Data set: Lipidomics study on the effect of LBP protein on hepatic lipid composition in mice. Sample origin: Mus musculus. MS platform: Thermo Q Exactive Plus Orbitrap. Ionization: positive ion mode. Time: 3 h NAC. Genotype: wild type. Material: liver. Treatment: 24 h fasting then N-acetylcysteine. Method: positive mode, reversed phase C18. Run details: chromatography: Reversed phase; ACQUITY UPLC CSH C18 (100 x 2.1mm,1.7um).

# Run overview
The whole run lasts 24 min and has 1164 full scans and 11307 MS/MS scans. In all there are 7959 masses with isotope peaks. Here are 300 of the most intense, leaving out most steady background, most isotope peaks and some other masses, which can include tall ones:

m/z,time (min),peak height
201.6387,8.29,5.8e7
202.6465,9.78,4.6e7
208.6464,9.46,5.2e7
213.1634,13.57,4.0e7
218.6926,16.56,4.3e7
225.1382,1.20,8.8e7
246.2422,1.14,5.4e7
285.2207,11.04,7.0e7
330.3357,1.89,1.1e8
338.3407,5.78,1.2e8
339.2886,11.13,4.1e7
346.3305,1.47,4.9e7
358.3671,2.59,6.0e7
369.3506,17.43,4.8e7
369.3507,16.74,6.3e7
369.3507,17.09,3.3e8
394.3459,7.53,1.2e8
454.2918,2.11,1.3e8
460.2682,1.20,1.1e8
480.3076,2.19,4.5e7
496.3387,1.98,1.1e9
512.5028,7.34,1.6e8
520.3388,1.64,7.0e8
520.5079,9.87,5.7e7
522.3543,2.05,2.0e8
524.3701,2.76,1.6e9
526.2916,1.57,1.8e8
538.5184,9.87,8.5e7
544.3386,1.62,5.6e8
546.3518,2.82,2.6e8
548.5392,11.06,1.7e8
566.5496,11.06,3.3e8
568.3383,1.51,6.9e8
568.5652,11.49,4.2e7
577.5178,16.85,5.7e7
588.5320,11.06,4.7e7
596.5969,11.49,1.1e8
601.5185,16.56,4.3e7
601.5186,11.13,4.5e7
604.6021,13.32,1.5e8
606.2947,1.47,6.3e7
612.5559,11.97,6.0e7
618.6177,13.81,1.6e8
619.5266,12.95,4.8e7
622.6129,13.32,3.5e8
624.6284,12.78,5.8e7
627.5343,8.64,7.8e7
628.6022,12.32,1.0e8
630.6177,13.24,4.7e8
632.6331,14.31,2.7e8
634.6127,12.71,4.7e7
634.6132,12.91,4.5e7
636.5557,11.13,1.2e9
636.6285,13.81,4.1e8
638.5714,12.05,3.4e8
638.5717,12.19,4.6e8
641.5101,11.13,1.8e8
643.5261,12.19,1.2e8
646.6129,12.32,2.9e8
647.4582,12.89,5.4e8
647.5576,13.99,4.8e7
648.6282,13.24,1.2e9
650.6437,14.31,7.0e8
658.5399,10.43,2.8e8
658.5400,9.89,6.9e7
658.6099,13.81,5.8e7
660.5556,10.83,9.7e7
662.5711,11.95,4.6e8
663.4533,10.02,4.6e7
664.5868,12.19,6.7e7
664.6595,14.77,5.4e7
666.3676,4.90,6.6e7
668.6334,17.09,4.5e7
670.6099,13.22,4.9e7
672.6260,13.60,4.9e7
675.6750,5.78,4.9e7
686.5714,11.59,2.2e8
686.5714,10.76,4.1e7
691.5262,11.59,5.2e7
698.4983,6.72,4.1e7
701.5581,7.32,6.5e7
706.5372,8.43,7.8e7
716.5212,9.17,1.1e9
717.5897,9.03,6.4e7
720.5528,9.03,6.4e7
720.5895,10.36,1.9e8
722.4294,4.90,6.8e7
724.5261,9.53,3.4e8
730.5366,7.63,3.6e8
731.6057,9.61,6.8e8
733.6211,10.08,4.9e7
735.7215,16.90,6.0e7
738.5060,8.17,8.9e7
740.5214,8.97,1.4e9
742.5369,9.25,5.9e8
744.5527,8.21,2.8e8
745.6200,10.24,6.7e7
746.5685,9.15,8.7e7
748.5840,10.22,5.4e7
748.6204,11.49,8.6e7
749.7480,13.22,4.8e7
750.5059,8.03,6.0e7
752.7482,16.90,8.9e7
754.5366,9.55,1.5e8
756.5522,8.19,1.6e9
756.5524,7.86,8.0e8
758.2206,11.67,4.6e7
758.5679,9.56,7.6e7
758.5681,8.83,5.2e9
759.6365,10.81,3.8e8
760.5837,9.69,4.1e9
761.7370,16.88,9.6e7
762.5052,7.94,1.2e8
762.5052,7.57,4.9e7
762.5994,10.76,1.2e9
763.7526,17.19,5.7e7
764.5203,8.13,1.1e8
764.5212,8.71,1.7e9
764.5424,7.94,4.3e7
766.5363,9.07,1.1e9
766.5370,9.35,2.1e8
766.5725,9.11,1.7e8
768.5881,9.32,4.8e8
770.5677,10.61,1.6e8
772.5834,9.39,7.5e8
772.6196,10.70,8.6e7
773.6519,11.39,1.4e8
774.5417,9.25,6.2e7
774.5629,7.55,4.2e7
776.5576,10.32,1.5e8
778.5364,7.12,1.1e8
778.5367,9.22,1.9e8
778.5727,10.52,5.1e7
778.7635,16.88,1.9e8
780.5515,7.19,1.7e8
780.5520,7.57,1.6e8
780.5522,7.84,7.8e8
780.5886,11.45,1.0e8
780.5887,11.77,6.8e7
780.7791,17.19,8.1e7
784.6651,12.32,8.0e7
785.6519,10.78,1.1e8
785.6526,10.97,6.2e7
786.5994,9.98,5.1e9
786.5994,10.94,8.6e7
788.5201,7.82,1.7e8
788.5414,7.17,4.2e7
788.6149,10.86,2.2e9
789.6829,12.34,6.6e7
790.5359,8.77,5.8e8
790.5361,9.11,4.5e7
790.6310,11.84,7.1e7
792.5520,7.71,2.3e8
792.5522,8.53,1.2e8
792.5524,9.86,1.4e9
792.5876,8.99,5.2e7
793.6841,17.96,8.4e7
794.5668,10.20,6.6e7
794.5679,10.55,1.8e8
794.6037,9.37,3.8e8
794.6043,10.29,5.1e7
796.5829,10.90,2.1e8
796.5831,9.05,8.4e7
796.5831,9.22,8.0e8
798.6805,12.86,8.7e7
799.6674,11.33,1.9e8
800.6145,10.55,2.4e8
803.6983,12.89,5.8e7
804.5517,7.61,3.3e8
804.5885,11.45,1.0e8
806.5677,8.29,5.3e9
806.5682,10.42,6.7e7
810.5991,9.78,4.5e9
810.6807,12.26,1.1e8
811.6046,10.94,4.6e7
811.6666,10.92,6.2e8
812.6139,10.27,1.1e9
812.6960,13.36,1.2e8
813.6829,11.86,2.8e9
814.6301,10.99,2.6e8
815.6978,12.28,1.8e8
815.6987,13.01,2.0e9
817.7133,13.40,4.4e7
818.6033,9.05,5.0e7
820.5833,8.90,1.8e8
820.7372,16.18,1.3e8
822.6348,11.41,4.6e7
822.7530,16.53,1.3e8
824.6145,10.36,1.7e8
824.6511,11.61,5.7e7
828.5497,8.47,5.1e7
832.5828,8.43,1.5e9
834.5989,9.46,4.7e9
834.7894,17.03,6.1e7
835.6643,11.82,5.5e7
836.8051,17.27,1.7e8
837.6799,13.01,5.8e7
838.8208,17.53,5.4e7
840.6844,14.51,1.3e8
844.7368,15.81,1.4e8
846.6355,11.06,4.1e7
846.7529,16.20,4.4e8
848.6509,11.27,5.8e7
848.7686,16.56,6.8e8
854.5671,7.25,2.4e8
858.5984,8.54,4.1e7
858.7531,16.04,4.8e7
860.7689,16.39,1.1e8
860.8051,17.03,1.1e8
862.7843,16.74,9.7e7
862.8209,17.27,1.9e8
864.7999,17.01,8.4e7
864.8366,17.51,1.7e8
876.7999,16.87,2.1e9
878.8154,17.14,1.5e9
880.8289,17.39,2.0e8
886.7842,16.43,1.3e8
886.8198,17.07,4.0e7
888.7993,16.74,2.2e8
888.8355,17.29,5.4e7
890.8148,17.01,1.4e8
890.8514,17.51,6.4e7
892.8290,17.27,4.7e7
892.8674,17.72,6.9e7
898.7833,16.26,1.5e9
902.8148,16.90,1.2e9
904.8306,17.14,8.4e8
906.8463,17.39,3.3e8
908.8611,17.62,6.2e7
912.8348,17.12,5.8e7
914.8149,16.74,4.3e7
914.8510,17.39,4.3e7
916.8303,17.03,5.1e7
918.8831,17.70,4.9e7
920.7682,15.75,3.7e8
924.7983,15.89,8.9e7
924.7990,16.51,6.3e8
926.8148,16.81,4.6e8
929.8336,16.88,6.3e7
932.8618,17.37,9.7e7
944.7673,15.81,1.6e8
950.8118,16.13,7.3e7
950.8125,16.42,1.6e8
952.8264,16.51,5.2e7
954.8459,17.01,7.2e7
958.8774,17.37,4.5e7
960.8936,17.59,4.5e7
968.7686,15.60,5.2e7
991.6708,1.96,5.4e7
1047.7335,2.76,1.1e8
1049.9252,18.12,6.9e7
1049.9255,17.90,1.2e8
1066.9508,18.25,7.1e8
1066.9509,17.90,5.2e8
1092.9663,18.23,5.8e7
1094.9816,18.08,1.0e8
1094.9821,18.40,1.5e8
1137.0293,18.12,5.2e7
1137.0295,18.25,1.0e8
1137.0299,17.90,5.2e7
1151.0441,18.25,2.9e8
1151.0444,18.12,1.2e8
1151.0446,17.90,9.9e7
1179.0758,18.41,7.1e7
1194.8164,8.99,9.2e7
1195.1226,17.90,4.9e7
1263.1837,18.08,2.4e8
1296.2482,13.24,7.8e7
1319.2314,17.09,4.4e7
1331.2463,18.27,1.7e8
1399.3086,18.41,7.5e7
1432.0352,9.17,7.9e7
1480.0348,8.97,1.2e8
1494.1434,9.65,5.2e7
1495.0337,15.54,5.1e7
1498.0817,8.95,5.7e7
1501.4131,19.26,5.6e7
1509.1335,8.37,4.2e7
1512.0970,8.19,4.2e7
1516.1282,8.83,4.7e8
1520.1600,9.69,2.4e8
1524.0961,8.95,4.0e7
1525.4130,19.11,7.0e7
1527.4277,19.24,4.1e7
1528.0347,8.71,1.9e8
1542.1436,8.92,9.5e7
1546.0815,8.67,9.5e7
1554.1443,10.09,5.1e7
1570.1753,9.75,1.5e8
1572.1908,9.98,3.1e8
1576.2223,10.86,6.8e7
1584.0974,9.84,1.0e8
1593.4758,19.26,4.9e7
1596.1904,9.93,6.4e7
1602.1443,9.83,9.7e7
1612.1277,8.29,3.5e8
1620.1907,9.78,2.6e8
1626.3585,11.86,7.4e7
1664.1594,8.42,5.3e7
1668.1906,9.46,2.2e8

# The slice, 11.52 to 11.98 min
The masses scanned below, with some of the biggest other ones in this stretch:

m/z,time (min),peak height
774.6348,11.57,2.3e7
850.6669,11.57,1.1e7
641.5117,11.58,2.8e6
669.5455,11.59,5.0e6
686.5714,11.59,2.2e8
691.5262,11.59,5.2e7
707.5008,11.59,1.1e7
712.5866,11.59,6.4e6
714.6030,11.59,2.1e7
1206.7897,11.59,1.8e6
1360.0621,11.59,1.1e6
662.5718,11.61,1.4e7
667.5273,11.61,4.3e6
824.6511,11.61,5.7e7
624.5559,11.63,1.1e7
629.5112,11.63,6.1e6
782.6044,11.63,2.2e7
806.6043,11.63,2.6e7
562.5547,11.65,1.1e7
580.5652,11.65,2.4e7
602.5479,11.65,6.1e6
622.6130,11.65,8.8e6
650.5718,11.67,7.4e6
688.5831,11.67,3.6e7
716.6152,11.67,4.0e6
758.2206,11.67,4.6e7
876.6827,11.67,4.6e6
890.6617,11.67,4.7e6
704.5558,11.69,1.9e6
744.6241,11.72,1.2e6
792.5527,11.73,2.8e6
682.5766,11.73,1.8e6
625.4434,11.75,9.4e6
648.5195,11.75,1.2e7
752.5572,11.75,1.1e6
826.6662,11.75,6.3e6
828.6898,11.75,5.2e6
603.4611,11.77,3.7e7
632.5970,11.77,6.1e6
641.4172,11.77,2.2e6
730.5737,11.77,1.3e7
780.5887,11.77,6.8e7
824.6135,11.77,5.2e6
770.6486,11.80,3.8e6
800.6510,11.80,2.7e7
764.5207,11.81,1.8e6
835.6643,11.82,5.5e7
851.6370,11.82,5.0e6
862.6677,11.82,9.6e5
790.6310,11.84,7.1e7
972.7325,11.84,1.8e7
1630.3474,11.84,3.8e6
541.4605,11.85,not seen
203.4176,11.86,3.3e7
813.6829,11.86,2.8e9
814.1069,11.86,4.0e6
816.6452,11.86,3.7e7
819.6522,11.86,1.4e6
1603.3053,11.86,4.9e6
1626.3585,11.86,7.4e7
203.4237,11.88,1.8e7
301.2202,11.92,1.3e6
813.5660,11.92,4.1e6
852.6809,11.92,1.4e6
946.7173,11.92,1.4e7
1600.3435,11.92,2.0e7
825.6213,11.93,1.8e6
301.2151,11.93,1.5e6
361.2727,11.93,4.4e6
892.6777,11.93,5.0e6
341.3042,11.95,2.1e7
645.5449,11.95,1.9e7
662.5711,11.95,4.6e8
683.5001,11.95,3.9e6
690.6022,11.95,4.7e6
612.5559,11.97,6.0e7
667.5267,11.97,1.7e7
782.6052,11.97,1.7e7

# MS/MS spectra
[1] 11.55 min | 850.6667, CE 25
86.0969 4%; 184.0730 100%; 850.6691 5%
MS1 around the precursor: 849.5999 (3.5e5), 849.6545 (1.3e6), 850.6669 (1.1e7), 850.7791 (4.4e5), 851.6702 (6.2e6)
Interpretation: Probably PC O-42:5, C50H92NO7P, as [M+H]+. (p = 0.89).
Assigned peaks:
- 850.6691 precursor
- 184.0730 C5H15NO4P+
- 86.0969 C5H12N+

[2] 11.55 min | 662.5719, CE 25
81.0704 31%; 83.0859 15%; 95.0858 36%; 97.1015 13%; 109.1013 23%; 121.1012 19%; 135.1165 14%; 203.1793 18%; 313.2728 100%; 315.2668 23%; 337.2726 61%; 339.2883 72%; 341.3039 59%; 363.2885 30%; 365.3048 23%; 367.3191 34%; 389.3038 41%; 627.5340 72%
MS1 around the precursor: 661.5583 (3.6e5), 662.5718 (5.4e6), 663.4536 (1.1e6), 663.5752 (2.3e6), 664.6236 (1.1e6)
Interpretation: Level 3: DG 38:4 | C41H72O5 | [M+NH4]+.
Assigned peaks:
- 627.5340 C41H71O4+
- 365.3048 C23H41O3+
- 363.2885 C23H39O3+
- 203.1793 C15H23+
- 135.1165 C10H15+
- 121.1012 C9H13+
- 109.1013 C8H13+
- 97.1015 C7H13+
- 95.0858 C7H11+
- 83.0859 C6H11+
- 81.0704 C6H9+

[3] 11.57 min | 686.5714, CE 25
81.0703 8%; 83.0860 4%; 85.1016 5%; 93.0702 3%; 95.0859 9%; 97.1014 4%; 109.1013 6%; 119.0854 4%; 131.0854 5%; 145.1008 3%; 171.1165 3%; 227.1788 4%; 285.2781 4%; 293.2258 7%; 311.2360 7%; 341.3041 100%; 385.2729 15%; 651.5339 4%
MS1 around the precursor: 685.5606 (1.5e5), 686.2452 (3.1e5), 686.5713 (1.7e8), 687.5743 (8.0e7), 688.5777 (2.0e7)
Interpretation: [M+NH4]+ of DG 18:0_22:6, C43H72O5 (rule-based lipid annotation).
Assigned peaks:
- 385.2729 C25H37O3+
- 341.3041 C21H41O3+
- 293.2258 C22H29+
- 285.2781 C18H37O2+
- 131.0854 C10H11+
- 109.1013 C8H13+
- 97.1014 C7H13+
- 95.0859 C7H11+
- 85.1016 C6H13+
- 81.0703 C6H9+

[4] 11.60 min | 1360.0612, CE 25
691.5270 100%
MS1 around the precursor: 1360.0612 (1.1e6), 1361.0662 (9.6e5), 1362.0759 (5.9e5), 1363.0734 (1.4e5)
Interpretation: Comes out with scan 3, and together they fit one molecule, C43H72O5, as [M+NH4]+ there and [2M+Na]+ here. That would make the ion C86H144NaO10+.

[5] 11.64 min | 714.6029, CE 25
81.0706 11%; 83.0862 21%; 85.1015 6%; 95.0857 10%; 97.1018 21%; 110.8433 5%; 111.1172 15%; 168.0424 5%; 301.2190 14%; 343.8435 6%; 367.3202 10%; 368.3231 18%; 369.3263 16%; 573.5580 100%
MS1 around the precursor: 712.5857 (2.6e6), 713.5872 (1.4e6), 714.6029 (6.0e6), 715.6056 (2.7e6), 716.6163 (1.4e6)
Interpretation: Ion formula C45H80NO5+; adduct and structure open. A better scan would help confirm this.

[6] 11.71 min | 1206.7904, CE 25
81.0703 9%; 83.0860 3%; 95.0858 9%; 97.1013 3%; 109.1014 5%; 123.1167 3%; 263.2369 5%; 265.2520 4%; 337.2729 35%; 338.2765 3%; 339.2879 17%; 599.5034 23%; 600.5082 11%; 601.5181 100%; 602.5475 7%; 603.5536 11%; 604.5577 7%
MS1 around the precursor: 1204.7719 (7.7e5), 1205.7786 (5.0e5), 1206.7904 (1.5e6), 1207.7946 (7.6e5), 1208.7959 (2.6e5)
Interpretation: Best ion formula, uncertain: C63H118NO16P2+. Much of the strong signal is not assigned to this ion.

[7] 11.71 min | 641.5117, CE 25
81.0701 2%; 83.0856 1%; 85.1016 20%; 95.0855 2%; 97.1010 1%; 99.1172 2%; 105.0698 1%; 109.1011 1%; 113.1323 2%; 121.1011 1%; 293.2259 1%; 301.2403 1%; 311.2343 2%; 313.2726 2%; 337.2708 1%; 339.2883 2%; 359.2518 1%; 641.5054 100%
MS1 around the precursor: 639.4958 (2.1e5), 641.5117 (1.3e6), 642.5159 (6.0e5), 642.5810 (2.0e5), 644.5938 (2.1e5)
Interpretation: Small ions: 121.1011 C9H13+, 113.1323 C8H17+, 109.1011 C8H13+, 99.1172 C7H15+, 97.1010 C7H13+, 95.0855 C7H11+, 85.1016 C6H13+, 83.0856 C6H11+, 81.0701 C6H9+.

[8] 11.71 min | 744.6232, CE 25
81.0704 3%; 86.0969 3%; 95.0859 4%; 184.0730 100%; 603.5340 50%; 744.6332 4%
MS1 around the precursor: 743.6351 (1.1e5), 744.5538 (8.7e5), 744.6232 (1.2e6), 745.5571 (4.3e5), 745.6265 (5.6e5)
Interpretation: Best ion formula, uncertain: C43H87NO6P+. (p = 0.81).
Assigned peaks:
- 744.6332 precursor
- 184.0730 C5H15NO4P+

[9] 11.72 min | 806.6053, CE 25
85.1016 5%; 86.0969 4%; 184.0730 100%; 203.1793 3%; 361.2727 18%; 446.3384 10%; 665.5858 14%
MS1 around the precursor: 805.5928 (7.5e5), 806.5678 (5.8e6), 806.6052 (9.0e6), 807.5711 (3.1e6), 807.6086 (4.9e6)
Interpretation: Best ion formula, uncertain: C47H85NO7P+. (p = 0.89).
Assigned peaks:
- 446.3384 C24H49NO4P+
- 361.2727 C23H37O3+
- 184.0730 C5H15NO4P+
- 86.0969 C5H12N+
- 85.1016 C6H13+

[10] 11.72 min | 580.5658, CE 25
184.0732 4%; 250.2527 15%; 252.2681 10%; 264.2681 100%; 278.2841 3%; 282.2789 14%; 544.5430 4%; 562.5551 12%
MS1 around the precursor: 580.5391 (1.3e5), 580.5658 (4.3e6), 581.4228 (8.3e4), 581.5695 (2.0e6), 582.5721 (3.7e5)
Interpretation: The fragments point to ceramide: Cer 18:1;O2/19:0, C37H73NO3, [M+H]+.
Assigned peaks:
- 562.5551 C37H72NO2+
- 282.2789 C18H36NO+
- 264.2681 C18H34N+
- 252.2681 C17H34N+
- 250.2527 C17H32N+

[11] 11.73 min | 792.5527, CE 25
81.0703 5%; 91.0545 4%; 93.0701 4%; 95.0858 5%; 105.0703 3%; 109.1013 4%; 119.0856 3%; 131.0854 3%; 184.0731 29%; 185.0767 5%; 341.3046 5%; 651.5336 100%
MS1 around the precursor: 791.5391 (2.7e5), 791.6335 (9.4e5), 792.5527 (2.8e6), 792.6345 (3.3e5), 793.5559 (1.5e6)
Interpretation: Ion formula C45H79NO8P+; adduct and structure open.

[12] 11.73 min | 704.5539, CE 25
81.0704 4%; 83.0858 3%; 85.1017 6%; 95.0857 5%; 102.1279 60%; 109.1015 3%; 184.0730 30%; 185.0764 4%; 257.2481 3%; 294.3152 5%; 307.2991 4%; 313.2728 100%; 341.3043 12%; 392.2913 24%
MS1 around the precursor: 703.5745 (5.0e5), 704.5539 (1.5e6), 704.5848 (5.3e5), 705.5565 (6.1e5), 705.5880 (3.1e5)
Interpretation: A weak lead: PE O-34:1, C39H78NO7P, [M+H]+. (p = 0.50).
Assigned peaks:
- 392.2913 C20H43NO4P+
- 341.3043 C21H41O3+
- 294.3152 C20H40N+
- 184.0730 C5H15NO4P+
- 102.1279 C6H16N+
- 95.0857 C7H11+
- 85.1017 C6H13+

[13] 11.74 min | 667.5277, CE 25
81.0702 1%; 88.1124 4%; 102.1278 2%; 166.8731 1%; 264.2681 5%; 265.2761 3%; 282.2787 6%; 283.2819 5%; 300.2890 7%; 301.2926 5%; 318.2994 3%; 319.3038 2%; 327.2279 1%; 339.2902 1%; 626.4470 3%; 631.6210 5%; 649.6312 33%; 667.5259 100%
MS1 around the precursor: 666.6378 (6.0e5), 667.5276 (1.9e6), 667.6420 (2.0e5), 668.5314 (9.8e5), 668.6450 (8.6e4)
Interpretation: Comes out with scan 2, and together they fit one molecule, C41H72O5, as [M+NH4]+ there and [M+Na]+ here. So this ion is probably C41H72NaO5+.

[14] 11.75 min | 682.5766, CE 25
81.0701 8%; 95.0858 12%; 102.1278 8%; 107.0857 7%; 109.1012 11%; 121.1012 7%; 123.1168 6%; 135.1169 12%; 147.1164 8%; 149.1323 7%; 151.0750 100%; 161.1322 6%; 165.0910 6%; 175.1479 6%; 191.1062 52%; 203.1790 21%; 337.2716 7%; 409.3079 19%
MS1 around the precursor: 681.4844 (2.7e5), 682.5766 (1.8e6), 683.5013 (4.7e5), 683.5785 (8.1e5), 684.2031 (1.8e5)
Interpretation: Small ions: 161.1322 C12H17+, 149.1323 C11H17+, 147.1164 C11H15+, 135.1169 C10H15+, 123.1168 C9H15+, 121.1012 C9H13+, 109.1012 C8H13+, 107.0857 C8H11+, 102.1278 C6H16N+, 95.0858 C7H11+, 81.0701 C6H9+.

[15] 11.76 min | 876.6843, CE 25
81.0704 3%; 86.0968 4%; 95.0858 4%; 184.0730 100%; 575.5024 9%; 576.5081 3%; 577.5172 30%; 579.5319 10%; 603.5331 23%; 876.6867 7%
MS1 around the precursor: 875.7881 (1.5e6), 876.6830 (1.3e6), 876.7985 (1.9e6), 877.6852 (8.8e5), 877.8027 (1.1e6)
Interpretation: Best ion formula, uncertain: C52H95NO7P+. (p = 0.62) The spectrum may be mixed.
Assigned peaks:
- 876.6867 precursor
- 603.5331 C39H71O4+
- 575.5024 C37H67O4+
- 184.0730 C5H15NO4P+
- 95.0858 C7H11+
- 86.0968 C5H12N+

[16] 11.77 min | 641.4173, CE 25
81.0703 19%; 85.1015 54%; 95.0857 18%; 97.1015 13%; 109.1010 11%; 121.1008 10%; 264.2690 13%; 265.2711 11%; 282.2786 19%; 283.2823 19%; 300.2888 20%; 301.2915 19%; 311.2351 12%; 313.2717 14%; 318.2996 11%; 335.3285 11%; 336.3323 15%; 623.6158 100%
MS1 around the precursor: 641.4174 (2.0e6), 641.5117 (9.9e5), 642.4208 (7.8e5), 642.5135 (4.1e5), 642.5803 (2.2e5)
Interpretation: Best ion formula, uncertain: C37H62KO6+. Another ion of the same compound would help confirm this.

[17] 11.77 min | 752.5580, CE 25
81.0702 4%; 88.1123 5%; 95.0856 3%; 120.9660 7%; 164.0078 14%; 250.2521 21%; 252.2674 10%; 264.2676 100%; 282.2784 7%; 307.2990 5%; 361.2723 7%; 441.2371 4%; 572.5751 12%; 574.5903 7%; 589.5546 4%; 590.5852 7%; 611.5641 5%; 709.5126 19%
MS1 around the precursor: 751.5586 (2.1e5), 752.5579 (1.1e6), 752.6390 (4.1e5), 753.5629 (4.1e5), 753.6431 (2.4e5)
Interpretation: Best ion formula, uncertain: C41H80NNaO7P+. Another ion of the same compound would help confirm this. (p = 0.53).
Assigned peaks:
- 709.5126 C39H75NaO7P+
- 590.5852 C37H77NNaO2+
- 574.5903 C37H77NNaO+
- 361.2723 C21H38NaO3+
- 282.2784 C18H36NO+
- 264.2676 C16H35NNa+
- 250.2521 C15H33NNa+
- 164.0078 C2H8NNaO4P+
- 88.1123 C5H14N+

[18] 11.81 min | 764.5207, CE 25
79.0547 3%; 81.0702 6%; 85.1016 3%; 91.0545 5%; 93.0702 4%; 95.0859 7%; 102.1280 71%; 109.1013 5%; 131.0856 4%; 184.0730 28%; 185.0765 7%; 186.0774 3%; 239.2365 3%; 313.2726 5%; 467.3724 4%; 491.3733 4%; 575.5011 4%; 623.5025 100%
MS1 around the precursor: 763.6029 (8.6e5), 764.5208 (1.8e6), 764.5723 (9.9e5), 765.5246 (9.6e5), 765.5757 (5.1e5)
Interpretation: Ion formula C43H75NO8P+; adduct and structure open.

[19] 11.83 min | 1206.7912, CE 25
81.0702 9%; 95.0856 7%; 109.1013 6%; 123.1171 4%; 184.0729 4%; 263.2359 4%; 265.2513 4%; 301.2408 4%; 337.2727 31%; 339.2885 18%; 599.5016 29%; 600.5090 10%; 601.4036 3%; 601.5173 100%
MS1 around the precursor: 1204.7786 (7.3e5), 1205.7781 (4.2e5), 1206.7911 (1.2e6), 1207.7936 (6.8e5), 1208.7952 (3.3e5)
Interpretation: Best ion formula, uncertain: C63H118NO16P2+. Much of the strong signal is not assigned to this ion.

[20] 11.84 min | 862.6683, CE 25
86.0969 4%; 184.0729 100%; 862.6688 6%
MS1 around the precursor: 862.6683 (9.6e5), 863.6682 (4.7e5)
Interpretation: Likely formula C51H92NO7P ([M+H]+, ion C51H93NO7P+). (p = 0.88). Likely class: Glycerophospholipids.
Assigned peaks:
- 862.6688 precursor
- 184.0729 C5H15NO4P+
- 86.0969 C5H12N+

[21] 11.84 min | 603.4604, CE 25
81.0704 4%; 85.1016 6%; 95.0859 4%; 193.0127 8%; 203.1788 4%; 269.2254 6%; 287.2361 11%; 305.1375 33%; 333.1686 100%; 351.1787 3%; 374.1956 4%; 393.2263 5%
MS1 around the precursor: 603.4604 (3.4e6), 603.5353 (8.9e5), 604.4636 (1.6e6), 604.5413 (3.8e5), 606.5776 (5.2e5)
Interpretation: Comes out with scan 16, and together they fit one molecule, C37H62O6, as [M+K]+ there and [M+H]+ here. The ion is then C37H63O6+.

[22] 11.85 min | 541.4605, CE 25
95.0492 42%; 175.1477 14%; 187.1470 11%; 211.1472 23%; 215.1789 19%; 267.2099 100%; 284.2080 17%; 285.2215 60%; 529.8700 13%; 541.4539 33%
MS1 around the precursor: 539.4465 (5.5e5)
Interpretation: Best ion formula, uncertain: C36H61O3+. A better scan would help confirm this.

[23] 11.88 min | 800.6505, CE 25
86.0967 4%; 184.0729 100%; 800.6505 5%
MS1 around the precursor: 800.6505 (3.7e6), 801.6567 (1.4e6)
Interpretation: Probably PC O-38:2, C46H90NO7P, as [M+H]+. (p = 0.89).
Assigned peaks:
- 800.6505 precursor
- 184.0729 C5H15NO4P+

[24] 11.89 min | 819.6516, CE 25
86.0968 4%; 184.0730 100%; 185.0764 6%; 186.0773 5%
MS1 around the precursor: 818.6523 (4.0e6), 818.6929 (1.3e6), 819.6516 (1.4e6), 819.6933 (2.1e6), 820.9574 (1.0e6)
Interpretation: Likely formula C45H88NO8P ([M+NH4]+, ion C45H92N2O8P+). (p = 0.74) The spectrum may be mixed.
Assigned peaks:
- 186.0773 C8H12NO4+
- 184.0730 C5H15NO4P+
- 86.0968 C5H12N+

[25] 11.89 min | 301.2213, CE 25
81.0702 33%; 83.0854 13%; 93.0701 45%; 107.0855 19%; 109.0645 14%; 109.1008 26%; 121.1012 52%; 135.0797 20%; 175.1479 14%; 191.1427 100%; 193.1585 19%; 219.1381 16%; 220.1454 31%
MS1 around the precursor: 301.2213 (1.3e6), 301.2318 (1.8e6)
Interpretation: Small ions: 93.0701 C7H9+, 83.0854 C6H11+, 81.0702 C6H9+. The spectrum may be mixed.

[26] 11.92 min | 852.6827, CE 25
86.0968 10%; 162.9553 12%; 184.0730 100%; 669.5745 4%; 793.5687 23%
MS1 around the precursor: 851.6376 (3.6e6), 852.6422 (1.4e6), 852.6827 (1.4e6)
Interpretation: Likely formula C50H94NO7P ([M+H]+, ion C50H95NO7P+). (p = 0.85) The spectrum may be mixed.
Assigned peaks:
- 184.0730 C5H15NO4P+
- 86.0968 C5H12N+

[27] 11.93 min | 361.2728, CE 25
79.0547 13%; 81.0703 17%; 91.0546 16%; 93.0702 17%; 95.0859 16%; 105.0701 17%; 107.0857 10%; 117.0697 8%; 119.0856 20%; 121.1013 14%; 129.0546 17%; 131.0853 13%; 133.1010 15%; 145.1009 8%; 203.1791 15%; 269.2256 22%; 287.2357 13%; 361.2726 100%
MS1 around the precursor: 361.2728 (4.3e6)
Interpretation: Ion formula C23H37O3+; adduct and structure open. (p = 1.00).
Assigned peaks:
- 361.2726 precursor
- 203.1791 C15H23+
- 145.1009 C11H13+
- 133.1010 C10H13+
- 131.0853 C10H11+
- 129.0546 C6H9O3+
- 121.1013 C9H13+
- 119.0856 C9H11+
- 117.0697 C9H9+
- 107.0857 C8H11+
- 105.0701 C8H9+
- 95.0859 C7H11+
- 93.0702 C7H9+
- 91.0546 C7H7+
- 81.0703 C6H9+
- 79.0547 C6H7+

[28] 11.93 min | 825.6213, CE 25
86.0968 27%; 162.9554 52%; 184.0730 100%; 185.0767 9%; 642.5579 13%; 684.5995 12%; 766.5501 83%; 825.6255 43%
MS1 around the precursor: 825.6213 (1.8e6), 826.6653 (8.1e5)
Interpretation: Neutral losses: C3H9N to 766.5501. Small ions: 86.0968 C5H12N+.

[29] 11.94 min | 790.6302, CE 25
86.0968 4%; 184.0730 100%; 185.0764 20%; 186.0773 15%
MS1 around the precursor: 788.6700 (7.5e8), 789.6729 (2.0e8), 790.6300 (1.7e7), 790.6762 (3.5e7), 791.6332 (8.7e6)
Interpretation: Ion formula C44H89NO8P+; adduct and structure open. (p = 1.00). Likely class: Glycerophospholipids.
Assigned peaks:
- 186.0773 C8H12NO4+
- 184.0730 C5H15NO4P+
- 86.0968 C5H12N+

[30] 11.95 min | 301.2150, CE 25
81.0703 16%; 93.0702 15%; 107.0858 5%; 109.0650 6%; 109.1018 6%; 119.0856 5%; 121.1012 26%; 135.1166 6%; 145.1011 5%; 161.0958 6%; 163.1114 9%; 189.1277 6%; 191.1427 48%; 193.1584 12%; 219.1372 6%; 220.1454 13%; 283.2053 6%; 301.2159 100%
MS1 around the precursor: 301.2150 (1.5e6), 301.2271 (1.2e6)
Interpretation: Ion formula C20H29O2+; adduct and structure open. (p = 0.99).
Assigned peaks:
- 301.2159 precursor
- 283.2053 C20H27O+
- 220.1454 C14H20O2+•
- 193.1584 C13H21O+
- 191.1427 C13H19O+
- 189.1277 C13H17O+
- 163.1114 C11H15O+
- 161.0958 C11H13O+
- 145.1011 C11H13+
- 135.1166 C10H15+
- 121.1012 C9H13+
- 119.0856 C9H11+
- 109.1018 C8H13+
- 109.0650 C7H9O+
- 107.0858 C8H11+
- 93.0702 C7H9+
- 81.0703 C6H9+

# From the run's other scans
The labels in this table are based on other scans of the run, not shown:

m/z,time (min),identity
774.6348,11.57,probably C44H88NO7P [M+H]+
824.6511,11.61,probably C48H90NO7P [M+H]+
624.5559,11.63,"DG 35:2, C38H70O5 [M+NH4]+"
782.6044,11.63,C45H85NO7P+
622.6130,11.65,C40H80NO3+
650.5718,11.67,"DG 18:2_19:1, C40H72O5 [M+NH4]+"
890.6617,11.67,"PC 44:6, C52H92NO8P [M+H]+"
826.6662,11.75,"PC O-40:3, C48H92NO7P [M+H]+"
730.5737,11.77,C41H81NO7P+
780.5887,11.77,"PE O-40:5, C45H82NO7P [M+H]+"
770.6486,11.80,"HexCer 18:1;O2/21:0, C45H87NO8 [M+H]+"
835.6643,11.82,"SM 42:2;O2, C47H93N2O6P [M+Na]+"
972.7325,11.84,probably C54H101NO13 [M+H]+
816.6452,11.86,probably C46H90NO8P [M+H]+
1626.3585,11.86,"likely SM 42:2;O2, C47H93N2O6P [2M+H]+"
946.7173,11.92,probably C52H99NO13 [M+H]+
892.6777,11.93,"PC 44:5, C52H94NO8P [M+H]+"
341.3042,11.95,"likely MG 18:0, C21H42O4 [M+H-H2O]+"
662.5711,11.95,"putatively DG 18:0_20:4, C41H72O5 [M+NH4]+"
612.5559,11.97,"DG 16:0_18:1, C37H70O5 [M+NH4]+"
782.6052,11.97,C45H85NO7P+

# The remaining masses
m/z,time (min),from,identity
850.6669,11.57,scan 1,"likely PC O-42:5, C50H92NO7P [M+H]+"
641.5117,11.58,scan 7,unassigned
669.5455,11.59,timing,probably [M+H]+ of the molecule that gives 686.5714 (DG 18:0_22:6)
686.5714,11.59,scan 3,"DG 18:0_22:6, C43H72O5 [M+NH4]+"
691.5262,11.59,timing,probably [M+Na]+ of the molecule that gives 686.5714 (DG 18:0_22:6)
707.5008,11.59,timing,probably [M+K]+ of the molecule that gives 686.5714 (DG 18:0_22:6)
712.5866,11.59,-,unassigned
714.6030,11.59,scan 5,probably C45H80NO5+
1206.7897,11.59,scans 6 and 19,tentatively C63H118NO16P2+ (the spectrum may be mixed)
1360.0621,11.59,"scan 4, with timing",probably [2M+Na]+ of the molecule that gives 686.5714 (DG 18:0_22:6)
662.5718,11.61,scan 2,"DG 38:4, C41H72O5 [M+NH4]+"
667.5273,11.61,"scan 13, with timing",probably [M+Na]+ of the molecule that gives 662.5718 (DG 38:4)
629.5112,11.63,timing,probably [M+Na]+ of the molecule that gives 624.5559 (DG 35:2)
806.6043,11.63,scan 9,tentatively C47H85NO7P+
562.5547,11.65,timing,probably [M+H-H2O]+ of the molecule that gives 580.5652 (Cer 18:1;O2/19:0)
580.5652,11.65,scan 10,"Cer 18:1;O2/19:0, C37H73NO3 [M+H]+"
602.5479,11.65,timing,probably [M+Na]+ of the molecule that gives 580.5652 (Cer 18:1;O2/19:0)
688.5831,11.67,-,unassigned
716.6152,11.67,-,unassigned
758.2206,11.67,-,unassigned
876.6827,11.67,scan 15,tentatively C52H95NO7P+ (the spectrum may be mixed)
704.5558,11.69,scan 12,"tentatively PE O-34:1, C39H78NO7P [M+H]+"
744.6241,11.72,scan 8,tentatively C43H87NO6P+
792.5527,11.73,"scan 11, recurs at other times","probably C45H79NO8P+ (perhaps background, or a peak's tail)"
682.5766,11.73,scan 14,unassigned
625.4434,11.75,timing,probably [M+Na]+ of the molecule that gives 603.4611 (C37H62O6)
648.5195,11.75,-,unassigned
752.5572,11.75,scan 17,tentatively C41H80NNaO7P+
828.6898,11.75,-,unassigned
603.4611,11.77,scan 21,"probably C37H63O6+, which with 625.4434 and 641.4172 fits [M+H]+ of C37H62O6"
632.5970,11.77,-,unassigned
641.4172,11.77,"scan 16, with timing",probably [M+K]+ of the molecule that gives 603.4611 (C37H62O6)
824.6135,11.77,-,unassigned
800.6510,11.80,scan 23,"likely PC O-38:2, C46H90NO7P [M+H]+"
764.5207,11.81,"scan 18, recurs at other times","probably C43H75NO8P+ (perhaps background, or a peak's tail)"
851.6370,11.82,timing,probably [M+K]+ of the molecule that gives 835.6643 (SM 42:2;O2)
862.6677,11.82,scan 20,probably C51H92NO7P [M+H]+
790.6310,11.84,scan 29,C44H89NO8P+
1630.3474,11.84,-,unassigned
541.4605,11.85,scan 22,"tentatively C36H61O3+ (not in the survey scan, so doubtful)"
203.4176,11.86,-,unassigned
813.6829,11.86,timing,probably [M+H]+ of the molecule that gives 835.6643 (SM 42:2;O2)
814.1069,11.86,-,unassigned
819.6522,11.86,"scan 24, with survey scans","probably an isotope peak of 816.6452, and not the ion that its scan alone suggests"
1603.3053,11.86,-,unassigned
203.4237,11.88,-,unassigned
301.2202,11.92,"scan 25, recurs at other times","unassigned (perhaps background, or a peak's tail)"
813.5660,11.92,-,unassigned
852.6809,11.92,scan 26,probably C50H94NO7P [M+H]+ (the spectrum may be mixed)
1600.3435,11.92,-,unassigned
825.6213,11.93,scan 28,unassigned
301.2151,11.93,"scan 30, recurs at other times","C20H29O2+ (perhaps background, or a peak's tail)"
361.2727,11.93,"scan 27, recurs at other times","C23H37O3+ (perhaps background, or a peak's tail)"
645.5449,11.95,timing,probably [M+H]+ of the molecule that gives 662.5711 (putatively DG 18:0_20:4)
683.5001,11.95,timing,probably [M+K]+ of the molecule that gives 662.5711 (putatively DG 18:0_20:4)
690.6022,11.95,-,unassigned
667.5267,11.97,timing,probably [M+Na]+ of the molecule that gives 662.5711 (putatively DG 18:0_20:4)

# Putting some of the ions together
- At 11.59 min, 5 masses probably come from one molecule, DG 18:0_22:6 (C43H72O5): 686.5714 [M+NH4]+, 669.5455 [M+H]+, 691.5262 [M+Na]+, 707.5008 [M+K]+ and 1360.0621 [2M+Na]+.
- At 11.61 min, 2 masses probably come from one molecule, DG 38:4 (C41H72O5): 662.5718 [M+NH4]+ and 667.5273 [M+Na]+.
- At 11.63 min, 2 masses probably come from one molecule, DG 35:2 (C38H70O5): 624.5559 [M+NH4]+ and 629.5112 [M+Na]+.
- At 11.65 min, 3 masses probably come from one molecule, Cer 18:1;O2/19:0 (C37H73NO3): 580.5652 [M+H]+, 602.5479 [M+Na]+ and 562.5547 [M+H-H2O]+.
- At 11.77 min, 3 masses probably come from one molecule, C37H62O6: 603.4611 [M+H]+, 625.4434 [M+Na]+ and 641.4172 [M+K]+.
- At 11.82 min, 3 masses probably come from one molecule, SM 42:2;O2 (C47H93N2O6P): 835.6643 [M+Na]+, 813.6829 [M+H]+ and 851.6370 [M+K]+.
- At 11.95 min, 4 masses probably come from one molecule, putatively DG 18:0_20:4 (C41H72O5): 662.5711 [M+NH4]+, 645.5449 [M+H]+, 667.5267 [M+Na]+ and 683.5001 [M+K]+.